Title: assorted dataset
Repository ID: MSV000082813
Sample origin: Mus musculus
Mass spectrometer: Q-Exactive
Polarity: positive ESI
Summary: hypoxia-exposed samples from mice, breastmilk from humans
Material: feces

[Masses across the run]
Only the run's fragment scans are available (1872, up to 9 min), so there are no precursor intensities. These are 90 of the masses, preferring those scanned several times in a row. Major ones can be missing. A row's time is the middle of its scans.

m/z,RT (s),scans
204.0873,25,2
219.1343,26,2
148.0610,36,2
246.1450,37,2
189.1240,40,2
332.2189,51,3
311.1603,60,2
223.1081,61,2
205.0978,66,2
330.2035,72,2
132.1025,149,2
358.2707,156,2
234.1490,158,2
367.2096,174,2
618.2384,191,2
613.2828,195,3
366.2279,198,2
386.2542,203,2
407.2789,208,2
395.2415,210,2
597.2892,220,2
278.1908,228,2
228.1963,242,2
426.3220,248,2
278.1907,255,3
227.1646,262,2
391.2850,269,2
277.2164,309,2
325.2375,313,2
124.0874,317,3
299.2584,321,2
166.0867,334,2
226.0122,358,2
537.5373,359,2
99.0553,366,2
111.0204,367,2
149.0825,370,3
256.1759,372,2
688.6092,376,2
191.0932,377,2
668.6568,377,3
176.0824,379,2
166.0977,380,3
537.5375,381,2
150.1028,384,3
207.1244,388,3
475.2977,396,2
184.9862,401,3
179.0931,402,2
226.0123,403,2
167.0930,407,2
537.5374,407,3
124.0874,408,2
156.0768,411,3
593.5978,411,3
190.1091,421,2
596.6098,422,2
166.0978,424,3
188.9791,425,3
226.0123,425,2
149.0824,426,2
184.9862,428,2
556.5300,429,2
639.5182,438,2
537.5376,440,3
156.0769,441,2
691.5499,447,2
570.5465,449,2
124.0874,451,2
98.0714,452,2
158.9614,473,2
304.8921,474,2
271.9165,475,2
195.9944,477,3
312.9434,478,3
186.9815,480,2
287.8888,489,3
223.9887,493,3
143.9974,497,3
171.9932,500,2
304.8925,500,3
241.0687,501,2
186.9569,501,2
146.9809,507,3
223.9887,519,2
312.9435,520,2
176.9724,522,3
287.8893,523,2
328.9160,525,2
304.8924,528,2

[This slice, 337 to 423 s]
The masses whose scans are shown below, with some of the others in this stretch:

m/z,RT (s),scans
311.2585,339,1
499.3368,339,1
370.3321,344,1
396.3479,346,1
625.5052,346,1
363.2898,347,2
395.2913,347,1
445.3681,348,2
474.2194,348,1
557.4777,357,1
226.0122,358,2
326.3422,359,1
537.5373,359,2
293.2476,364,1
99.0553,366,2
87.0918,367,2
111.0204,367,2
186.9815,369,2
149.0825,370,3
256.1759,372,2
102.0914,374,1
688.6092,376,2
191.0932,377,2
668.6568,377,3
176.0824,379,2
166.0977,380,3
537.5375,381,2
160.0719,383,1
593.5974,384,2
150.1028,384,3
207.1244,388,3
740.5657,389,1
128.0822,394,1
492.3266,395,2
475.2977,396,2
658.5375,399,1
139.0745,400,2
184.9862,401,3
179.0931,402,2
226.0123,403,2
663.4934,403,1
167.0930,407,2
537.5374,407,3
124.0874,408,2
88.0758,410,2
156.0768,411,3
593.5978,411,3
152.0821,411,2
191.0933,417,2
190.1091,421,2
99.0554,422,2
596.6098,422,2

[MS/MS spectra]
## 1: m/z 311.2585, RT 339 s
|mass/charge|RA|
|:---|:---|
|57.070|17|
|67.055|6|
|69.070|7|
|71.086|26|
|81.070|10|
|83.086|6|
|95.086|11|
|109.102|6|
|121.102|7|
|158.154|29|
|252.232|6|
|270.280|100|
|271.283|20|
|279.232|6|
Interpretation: The ion is C19H35O3+. Some main peaks are unassigned, so the spectrum may be mixed.

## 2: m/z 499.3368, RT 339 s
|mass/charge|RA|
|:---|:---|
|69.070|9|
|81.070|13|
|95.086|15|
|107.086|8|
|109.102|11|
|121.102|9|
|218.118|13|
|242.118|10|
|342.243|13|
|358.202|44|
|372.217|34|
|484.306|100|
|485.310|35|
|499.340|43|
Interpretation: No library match. No confident formula. Small ions: 121.102 C9H13+, 109.102 C8H13+, 107.086 C8H11+, 95.086 C7H11+, 81.070 C6H9+, 69.070 C5H9+.

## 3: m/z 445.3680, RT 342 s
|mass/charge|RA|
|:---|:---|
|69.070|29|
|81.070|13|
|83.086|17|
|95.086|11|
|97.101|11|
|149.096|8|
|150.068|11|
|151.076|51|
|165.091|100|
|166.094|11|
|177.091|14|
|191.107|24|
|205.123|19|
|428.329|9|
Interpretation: The ion is C29H49O3+. Class: Prenol lipids. This scan alone may not settle the call.
Structure candidates for C29H48O3 [M+H]+, most likely first:
- Cc1c(C)c2c(c(C)c1O)CC(=O)C(C)(CCCC(C)CCCC(C)CCCC(C)C)O2, p=0.08
- Cc1c(C)c2c(c(C)c1O)CCC(C)(CCCC(C)CCCC(C)CCCC1(C)CO1)O2 (in silico), p=0.06
- Cc1c(C)c2c(c(C)c1O)CCC(C)(CCCC(C)CCCC(C)CCC1OC1(C)C)O2 (in silico), p=0.03
- other, p=0.83
Peak formulas, by exact mass:
- 69.070 C5H9+
- 81.070 C6H9+
- 83.086 C6H11+
- 95.086 C7H11+
- 97.101 C7H13+
- 149.096 C10H13O+
- 150.068 C9H10O2+•
- 151.076 C9H11O2+
- 165.091 C10H13O2+
- 177.091 C11H13O2+
- 191.107 C12H15O2+
- 205.123 C13H17O2+

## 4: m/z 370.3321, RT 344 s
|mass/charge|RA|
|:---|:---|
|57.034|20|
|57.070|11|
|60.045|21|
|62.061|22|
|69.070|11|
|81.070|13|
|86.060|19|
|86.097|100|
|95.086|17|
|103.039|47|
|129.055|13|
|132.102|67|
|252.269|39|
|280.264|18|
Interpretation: [M+H]+ of C22H43NO3; probably Leu-C16:0, CCCCCCCCCCCCCCCC(=O)NC(CC(C)C)C(=O)O or a near isomer. Class: Carboxylic acids and derivatives.
Structure candidates for C22H43NO3 [M+H]+, most likely first:
- Leu-C16:0, CCCCCCCCCCCCCCCC(=O)NC(CC(C)C)C(=O)O, p=0.39
- N-Palmitoyl isoleucine, CCCCCCCCCCCCCCCC(=O)NC(C(=O)O)C(C)CC, p=0.09
- other, p=0.52
Peak formulas, by exact mass:
- 57.034 C3H5O+
- 57.070 C4H9+
- 60.045 C2H6NO+
- 62.061 C2H8NO+
- 69.070 C5H9+
- 81.070 C6H9+
- 86.060 C4H8NO+
- 86.097 C5H12N+
- 95.086 C7H11+
- 103.039 C4H7O3+
- 129.055 C6H9O3+
- 132.102 C6H14NO2+
- 252.269 C17H34N+ (C5H10O3 lost)
- 280.264 C18H34NO+ (C4H10O2 lost)

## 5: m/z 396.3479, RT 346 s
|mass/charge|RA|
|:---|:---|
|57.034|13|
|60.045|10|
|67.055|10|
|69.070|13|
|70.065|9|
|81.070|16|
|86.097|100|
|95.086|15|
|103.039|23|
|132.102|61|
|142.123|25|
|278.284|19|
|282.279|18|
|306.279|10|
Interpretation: Tentatively the lipid FA 18:1 amide of leucine (C24H45NO3, [M+H]+). This scan alone may not settle the call.
Peak formulas, by exact mass:
- 57.034 C3H5O+
- 60.045 C2H6NO+
- 67.055 C5H7+
- 69.070 C5H9+
- 70.065 C4H8N+
- 81.070 C6H9+
- 86.097 C5H12N+
- 95.086 C7H11+
- 103.039 C4H7O3+
- 132.102 C6H14NO2+
- 142.123 C8H16NO+
- 278.284 C19H36N+ (C5H10O3 lost)
- 282.279 C18H36NO+ (C6H10O2 lost)
- 306.279 C20H36NO+ (C4H10O2 lost)

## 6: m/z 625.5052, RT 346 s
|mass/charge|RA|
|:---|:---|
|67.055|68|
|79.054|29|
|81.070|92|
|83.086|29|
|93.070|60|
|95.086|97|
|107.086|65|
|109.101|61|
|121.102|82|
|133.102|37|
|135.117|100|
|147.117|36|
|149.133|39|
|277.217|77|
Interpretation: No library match. Tentative formulas, best first: C37H69O7+, score 0.85. Top candidate: [M+H]+ of C37H68O7. If C37H69O7+: fragments: 277.217 C18H29O2+, 149.133 C11H17+, 147.117 C11H15+, 135.117 C10H15+, 133.102 C10H13+, 121.102 C9H13+, 109.101 C8H13+, 107.086 C8H11+, 95.086 C7H11+, 93.070 C7H9+, 83.086 C6H11+, 81.070 C6H9+, 79.054 C6H7+, 67.055 C5H7+.

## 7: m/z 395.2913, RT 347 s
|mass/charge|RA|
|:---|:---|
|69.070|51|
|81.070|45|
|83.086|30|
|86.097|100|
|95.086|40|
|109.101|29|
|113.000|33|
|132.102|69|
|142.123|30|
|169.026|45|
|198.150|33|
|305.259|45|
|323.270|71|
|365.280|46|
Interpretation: Best ion formula, uncertain: C22H39N2O4+.
Peak formulas, by exact mass:
- 69.070 C5H9+
- 81.070 C6H9+
- 83.086 C6H11+
- 86.097 C5H12N+
- 95.086 C7H11+
- 109.101 C8H13+
- 132.102 C6H14NO2+
- 142.123 C8H16NO+
- 198.150 C11H20NO2+ (C11H19NO2 lost)
- 305.259 C19H33N2O+ (C3H6O3 lost)
- 323.270 C19H35N2O2+ (C3H4O2 lost)
- 365.280 C21H37N2O3+ (CH2O lost)

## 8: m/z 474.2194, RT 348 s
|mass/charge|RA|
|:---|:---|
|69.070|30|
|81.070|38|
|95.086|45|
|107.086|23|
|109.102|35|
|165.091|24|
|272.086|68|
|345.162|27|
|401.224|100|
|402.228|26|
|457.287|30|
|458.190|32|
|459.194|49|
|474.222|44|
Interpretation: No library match. No confident formula. Small ions: 109.102 C8H13+, 107.086 C8H11+, 95.086 C7H11+, 81.070 C6H9+, 69.070 C5H9+.

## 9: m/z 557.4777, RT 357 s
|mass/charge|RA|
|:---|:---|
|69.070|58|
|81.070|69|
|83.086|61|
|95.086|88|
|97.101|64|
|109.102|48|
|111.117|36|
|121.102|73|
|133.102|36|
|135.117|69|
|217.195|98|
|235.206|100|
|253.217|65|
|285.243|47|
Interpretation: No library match. Tentative formulas, best first: C33H65O6+, score 0.89. Top candidate: [M+H]+ of C33H64O6. If C33H65O6+: assigned product ions: 285.243 C17H33O3+, 253.217 C16H29O2+, 235.206 C16H27O+, 217.195 C16H25+, 135.117 C10H15+, 133.102 C10H13+, 121.102 C9H13+, 111.117 C8H15+, 109.102 C8H13+, 97.101 C7H13+, 95.086 C7H11+, 83.086 C6H11+, 81.070 C6H9+, 69.070 C5H9+.

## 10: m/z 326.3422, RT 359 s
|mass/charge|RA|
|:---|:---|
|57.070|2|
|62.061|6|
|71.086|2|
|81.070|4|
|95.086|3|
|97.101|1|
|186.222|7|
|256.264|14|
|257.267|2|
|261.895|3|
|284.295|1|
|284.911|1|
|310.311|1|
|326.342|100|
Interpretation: Ion C21H44NO+, likely [M+H]+ of C21H43NO; structure open.
Peak formulas, by exact mass:
- 57.070 C4H9+
- 62.061 C2H8NO+
- 71.086 C5H11+
- 81.070 C6H9+
- 95.086 C7H11+
- 97.101 C7H13+
- 186.222 C12H28N+ (C9H16O lost)
- 256.264 C16H34NO+ (C5H10 lost)
- 284.295 C18H38NO+ (C3H6 lost)
- 310.311 C20H40NO+ (CH4 lost)
- 326.342 precursor

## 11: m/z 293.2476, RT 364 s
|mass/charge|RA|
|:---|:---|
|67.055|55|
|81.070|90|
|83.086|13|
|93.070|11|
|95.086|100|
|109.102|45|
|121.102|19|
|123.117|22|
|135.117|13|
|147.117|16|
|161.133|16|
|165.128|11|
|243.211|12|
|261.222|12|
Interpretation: Tentatively the lipid FA 18:3 methyl ester (C19H32O2, [M+H]+).
Peak formulas, by exact mass:
- 67.055 C5H7+
- 81.070 C6H9+
- 83.086 C6H11+
- 93.070 C7H9+
- 95.086 C7H11+ (C12H22O2 lost)
- 109.102 C8H13+ (C11H20O2 lost)
- 121.102 C9H13+ (C10H20O2 lost)
- 123.117 C9H15+ (C10H18O2 lost)
- 135.117 C10H15+ (C9H18O2 lost)
- 147.117 C11H15+ (C8H18O2 lost)
- 161.133 C12H17+ (C7H16O2 lost)
- 165.128 C11H17O+ (C8H16O lost)
- 243.211 C18H27+
- 261.222 C18H29O+ (CH4O lost)

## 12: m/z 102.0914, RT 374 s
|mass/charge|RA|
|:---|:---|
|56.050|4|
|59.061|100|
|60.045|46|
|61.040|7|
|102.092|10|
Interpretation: The ion is C5H12NO+. Some main peaks are unassigned, so the spectrum may be mixed.

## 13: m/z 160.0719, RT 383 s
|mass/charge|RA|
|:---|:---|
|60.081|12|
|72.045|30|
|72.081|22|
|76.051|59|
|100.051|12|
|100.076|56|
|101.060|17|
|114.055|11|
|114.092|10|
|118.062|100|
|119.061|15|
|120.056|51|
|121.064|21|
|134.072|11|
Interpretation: Ion C5H10N3O3+, likely [M+H]+ of C5H9N3O3; structure open.
Peak formulas, by exact mass:
- 60.081 C3H10N+ (C2N2O3 lost)
- 72.045 C3H6NO+ (C2H4N2O2 lost)
- 72.081 C4H10N+ (CN2O3 lost)
- 100.051 C3H6N3O+ (C2H4O2 lost)
- 118.062 C3H8N3O2+ (C2H2O lost)

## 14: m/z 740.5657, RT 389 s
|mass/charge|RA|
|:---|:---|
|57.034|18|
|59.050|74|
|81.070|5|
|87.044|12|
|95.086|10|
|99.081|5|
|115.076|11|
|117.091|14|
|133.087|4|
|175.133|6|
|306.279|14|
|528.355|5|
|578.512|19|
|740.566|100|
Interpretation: Likely the lipid HexCer 34:0;O3 (C40H79NO9, [M+Na]+). This ion alone may not settle the call.
Peak formulas, by exact mass:
- 57.034 C3H5O+
- 59.050 C3H7O+
- 81.070 C6H9+
- 87.044 C4H7O2+
- 95.086 C7H11+
- 99.081 C6H11O+
- 115.076 C6H11O2+
- 117.091 C6H13O2+
- 175.133 C9H19O3+
- 306.279 C20H36NO+
- 578.512 C34H69NNaO4+ (C6H10O5 lost)
- 740.566 precursor

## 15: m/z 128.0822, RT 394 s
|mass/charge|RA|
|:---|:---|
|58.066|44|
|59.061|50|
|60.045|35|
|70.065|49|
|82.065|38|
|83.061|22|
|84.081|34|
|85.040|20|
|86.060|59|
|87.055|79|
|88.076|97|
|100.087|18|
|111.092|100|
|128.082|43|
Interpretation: The ion is C5H10N3O+.
Peak formulas, by exact mass:
- 58.066 C3H8N+ (C2H2N2O lost)
- 59.061 C2H7N2+ (C3H3NO lost)
- 60.045 C2H6NO+ (C3H4N2 lost)
- 70.065 C4H8N+ (CH2N2O lost)
- 83.061 C4H7N2+ (CH3NO lost)
- 85.040 C3H5N2O+ (C2H5N lost)
- 86.060 C4H8NO+ (CH2N2 lost)
- 87.055 C3H7N2O+ (C2H3N lost)
- 88.076 C4H10NO+ (CN2 lost)
- 100.087 C4H10N3+ (CO lost)
- 128.082 precursor

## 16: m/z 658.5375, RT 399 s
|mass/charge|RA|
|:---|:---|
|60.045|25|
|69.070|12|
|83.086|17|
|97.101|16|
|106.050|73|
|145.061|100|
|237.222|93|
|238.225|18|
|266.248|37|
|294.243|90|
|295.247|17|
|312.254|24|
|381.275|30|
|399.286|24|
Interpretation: Tentatively CCCCCCCCCCCCCCCCCCC(=O)OC(CCCCC)CCCCCC(=O)NCC(=O)NC(CO)C(=O)O or a related isomer (C36H68N2O7, [M+NH4]+). Class: Carboxylic acids and derivatives.
Peak formulas, by exact mass:
- 60.045 C2H6NO+
- 69.070 C5H9+
- 83.086 C6H11+
- 97.101 C7H13+
- 106.050 C3H8NO3+
- 145.061 C5H9N2O3+
- 237.222 C16H29O+
- 266.248 C17H32NO+
- 294.243 C18H32NO2+
- 312.254 C18H34NO3+
- 399.286 C21H39N2O5+

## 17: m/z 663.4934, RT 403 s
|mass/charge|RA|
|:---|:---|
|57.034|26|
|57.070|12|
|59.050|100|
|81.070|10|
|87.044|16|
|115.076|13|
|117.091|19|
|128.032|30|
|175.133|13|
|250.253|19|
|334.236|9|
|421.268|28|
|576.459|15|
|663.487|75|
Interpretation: Comes out with scan 16, and together they fit one molecule, C36H68N2O7, as [M+NH4]+ there and [M+Na]+ here. Going by this scan only: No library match. Tentative formulas, best first: C36H68N2NaO7+, score 0.24. Small ions: 117.091 C6H13O2+, 115.076 C6H11O2+, 87.044 C4H7O2+, 81.070 C6H9+, 59.050 C3H7O+, 57.070 C4H9+, 57.034 C3H5O+.

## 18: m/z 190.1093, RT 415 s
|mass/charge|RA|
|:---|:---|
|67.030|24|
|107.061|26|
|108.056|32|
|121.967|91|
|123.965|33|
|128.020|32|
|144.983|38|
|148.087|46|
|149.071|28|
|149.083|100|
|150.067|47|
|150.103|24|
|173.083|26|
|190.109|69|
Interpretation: Best ion formula, uncertain: C9H12N5+.
Peak formulas, by exact mass:
- 67.030 C3H3N2+ (C6H9N3 lost)
- 107.061 C6H7N2+ (C3H5N3 lost)
- 108.056 C5H6N3+ (C4H6N2 lost)
- 148.087 C8H10N3+ (CH2N2 lost)
- 149.083 C7H9N4+ (C2H3N lost)
- 150.103 C8H12N3+ (CN2 lost)
- 173.083 C9H9N4+ (NH3 lost)
- 190.109 precursor

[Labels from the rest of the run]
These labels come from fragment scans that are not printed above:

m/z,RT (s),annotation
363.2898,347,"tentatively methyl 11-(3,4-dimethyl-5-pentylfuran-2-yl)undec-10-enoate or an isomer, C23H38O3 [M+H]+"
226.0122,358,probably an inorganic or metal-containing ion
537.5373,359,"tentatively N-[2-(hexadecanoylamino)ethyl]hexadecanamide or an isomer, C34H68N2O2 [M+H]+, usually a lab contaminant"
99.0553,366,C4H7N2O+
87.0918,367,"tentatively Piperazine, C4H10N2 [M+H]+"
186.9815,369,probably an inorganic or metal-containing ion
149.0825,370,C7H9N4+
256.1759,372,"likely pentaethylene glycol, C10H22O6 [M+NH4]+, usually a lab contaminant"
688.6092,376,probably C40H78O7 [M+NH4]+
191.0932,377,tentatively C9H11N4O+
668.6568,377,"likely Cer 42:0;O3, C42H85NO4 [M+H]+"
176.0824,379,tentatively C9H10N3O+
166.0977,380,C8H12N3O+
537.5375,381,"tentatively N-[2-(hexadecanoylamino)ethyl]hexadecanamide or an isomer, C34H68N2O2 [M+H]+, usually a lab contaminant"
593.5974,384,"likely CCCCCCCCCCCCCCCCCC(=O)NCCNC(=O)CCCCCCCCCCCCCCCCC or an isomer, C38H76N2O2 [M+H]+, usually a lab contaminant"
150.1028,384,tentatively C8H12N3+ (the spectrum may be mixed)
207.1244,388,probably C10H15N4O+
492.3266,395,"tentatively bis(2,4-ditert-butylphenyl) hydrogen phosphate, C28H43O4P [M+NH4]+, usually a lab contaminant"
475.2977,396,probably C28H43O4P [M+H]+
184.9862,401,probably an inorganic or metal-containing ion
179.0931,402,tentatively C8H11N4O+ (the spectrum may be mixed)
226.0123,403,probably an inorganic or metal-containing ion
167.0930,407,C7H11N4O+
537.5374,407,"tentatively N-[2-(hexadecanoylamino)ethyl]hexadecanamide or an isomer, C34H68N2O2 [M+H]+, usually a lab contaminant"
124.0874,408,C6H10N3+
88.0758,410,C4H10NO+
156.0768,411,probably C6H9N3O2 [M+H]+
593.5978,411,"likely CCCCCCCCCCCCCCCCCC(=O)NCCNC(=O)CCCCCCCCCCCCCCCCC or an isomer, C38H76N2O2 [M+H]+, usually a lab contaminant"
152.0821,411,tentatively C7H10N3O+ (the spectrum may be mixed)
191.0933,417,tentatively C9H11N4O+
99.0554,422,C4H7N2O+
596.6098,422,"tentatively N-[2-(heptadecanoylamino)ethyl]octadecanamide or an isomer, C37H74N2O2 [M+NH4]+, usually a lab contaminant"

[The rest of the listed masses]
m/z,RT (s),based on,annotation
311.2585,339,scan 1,probably C19H35O3+ (the spectrum may be mixed)
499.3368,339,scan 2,unknown
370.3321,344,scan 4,"likely Leu-C16:0 or an isomer, C22H43NO3 [M+H]+"
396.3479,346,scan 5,"tentatively FA 18:1 amide of leucine, C24H45NO3 [M+H]+"
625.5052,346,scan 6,unknown
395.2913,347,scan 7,tentatively C22H39N2O4+
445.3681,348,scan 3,probably C29H49O3+
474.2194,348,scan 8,unknown
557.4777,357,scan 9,unknown
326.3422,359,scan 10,probably C21H43NO [M+H]+
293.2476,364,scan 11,"tentatively FA 18:3 methyl ester, C19H32O2 [M+H]+"
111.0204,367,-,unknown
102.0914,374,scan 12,probably C5H12NO+ (the spectrum may be mixed)
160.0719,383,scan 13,probably C5H9N3O3 [M+H]+
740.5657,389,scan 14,"likely HexCer 34:0;O3, C40H79NO9 [M+Na]+"
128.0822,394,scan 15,C5H10N3O+
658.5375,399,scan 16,"tentatively CCCCCCCCCCCCCCCCCCC(=O)OC(CCCCC)CCCCCC(=O)NCC(=O)NC(CO)C(=O)O or an isomer, C36H68N2O7 [M+NH4]+"
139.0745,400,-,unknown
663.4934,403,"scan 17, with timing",probably [M+Na]+ of the molecule that gives 658.5375 (C36H68N2O7)
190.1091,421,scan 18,tentatively C9H12N5+

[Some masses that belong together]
- At 399 s, 2 masses probably come from one molecule, tentatively CCCCCCCCCCCCCCCCCCC(=O)OC(CCCCC)CCCCCC(=O)NCC(=O)NC(CO)C(=O)O or an isomer (C36H68N2O7): 658.5375 [M+NH4]+ and 663.4934 [M+Na]+.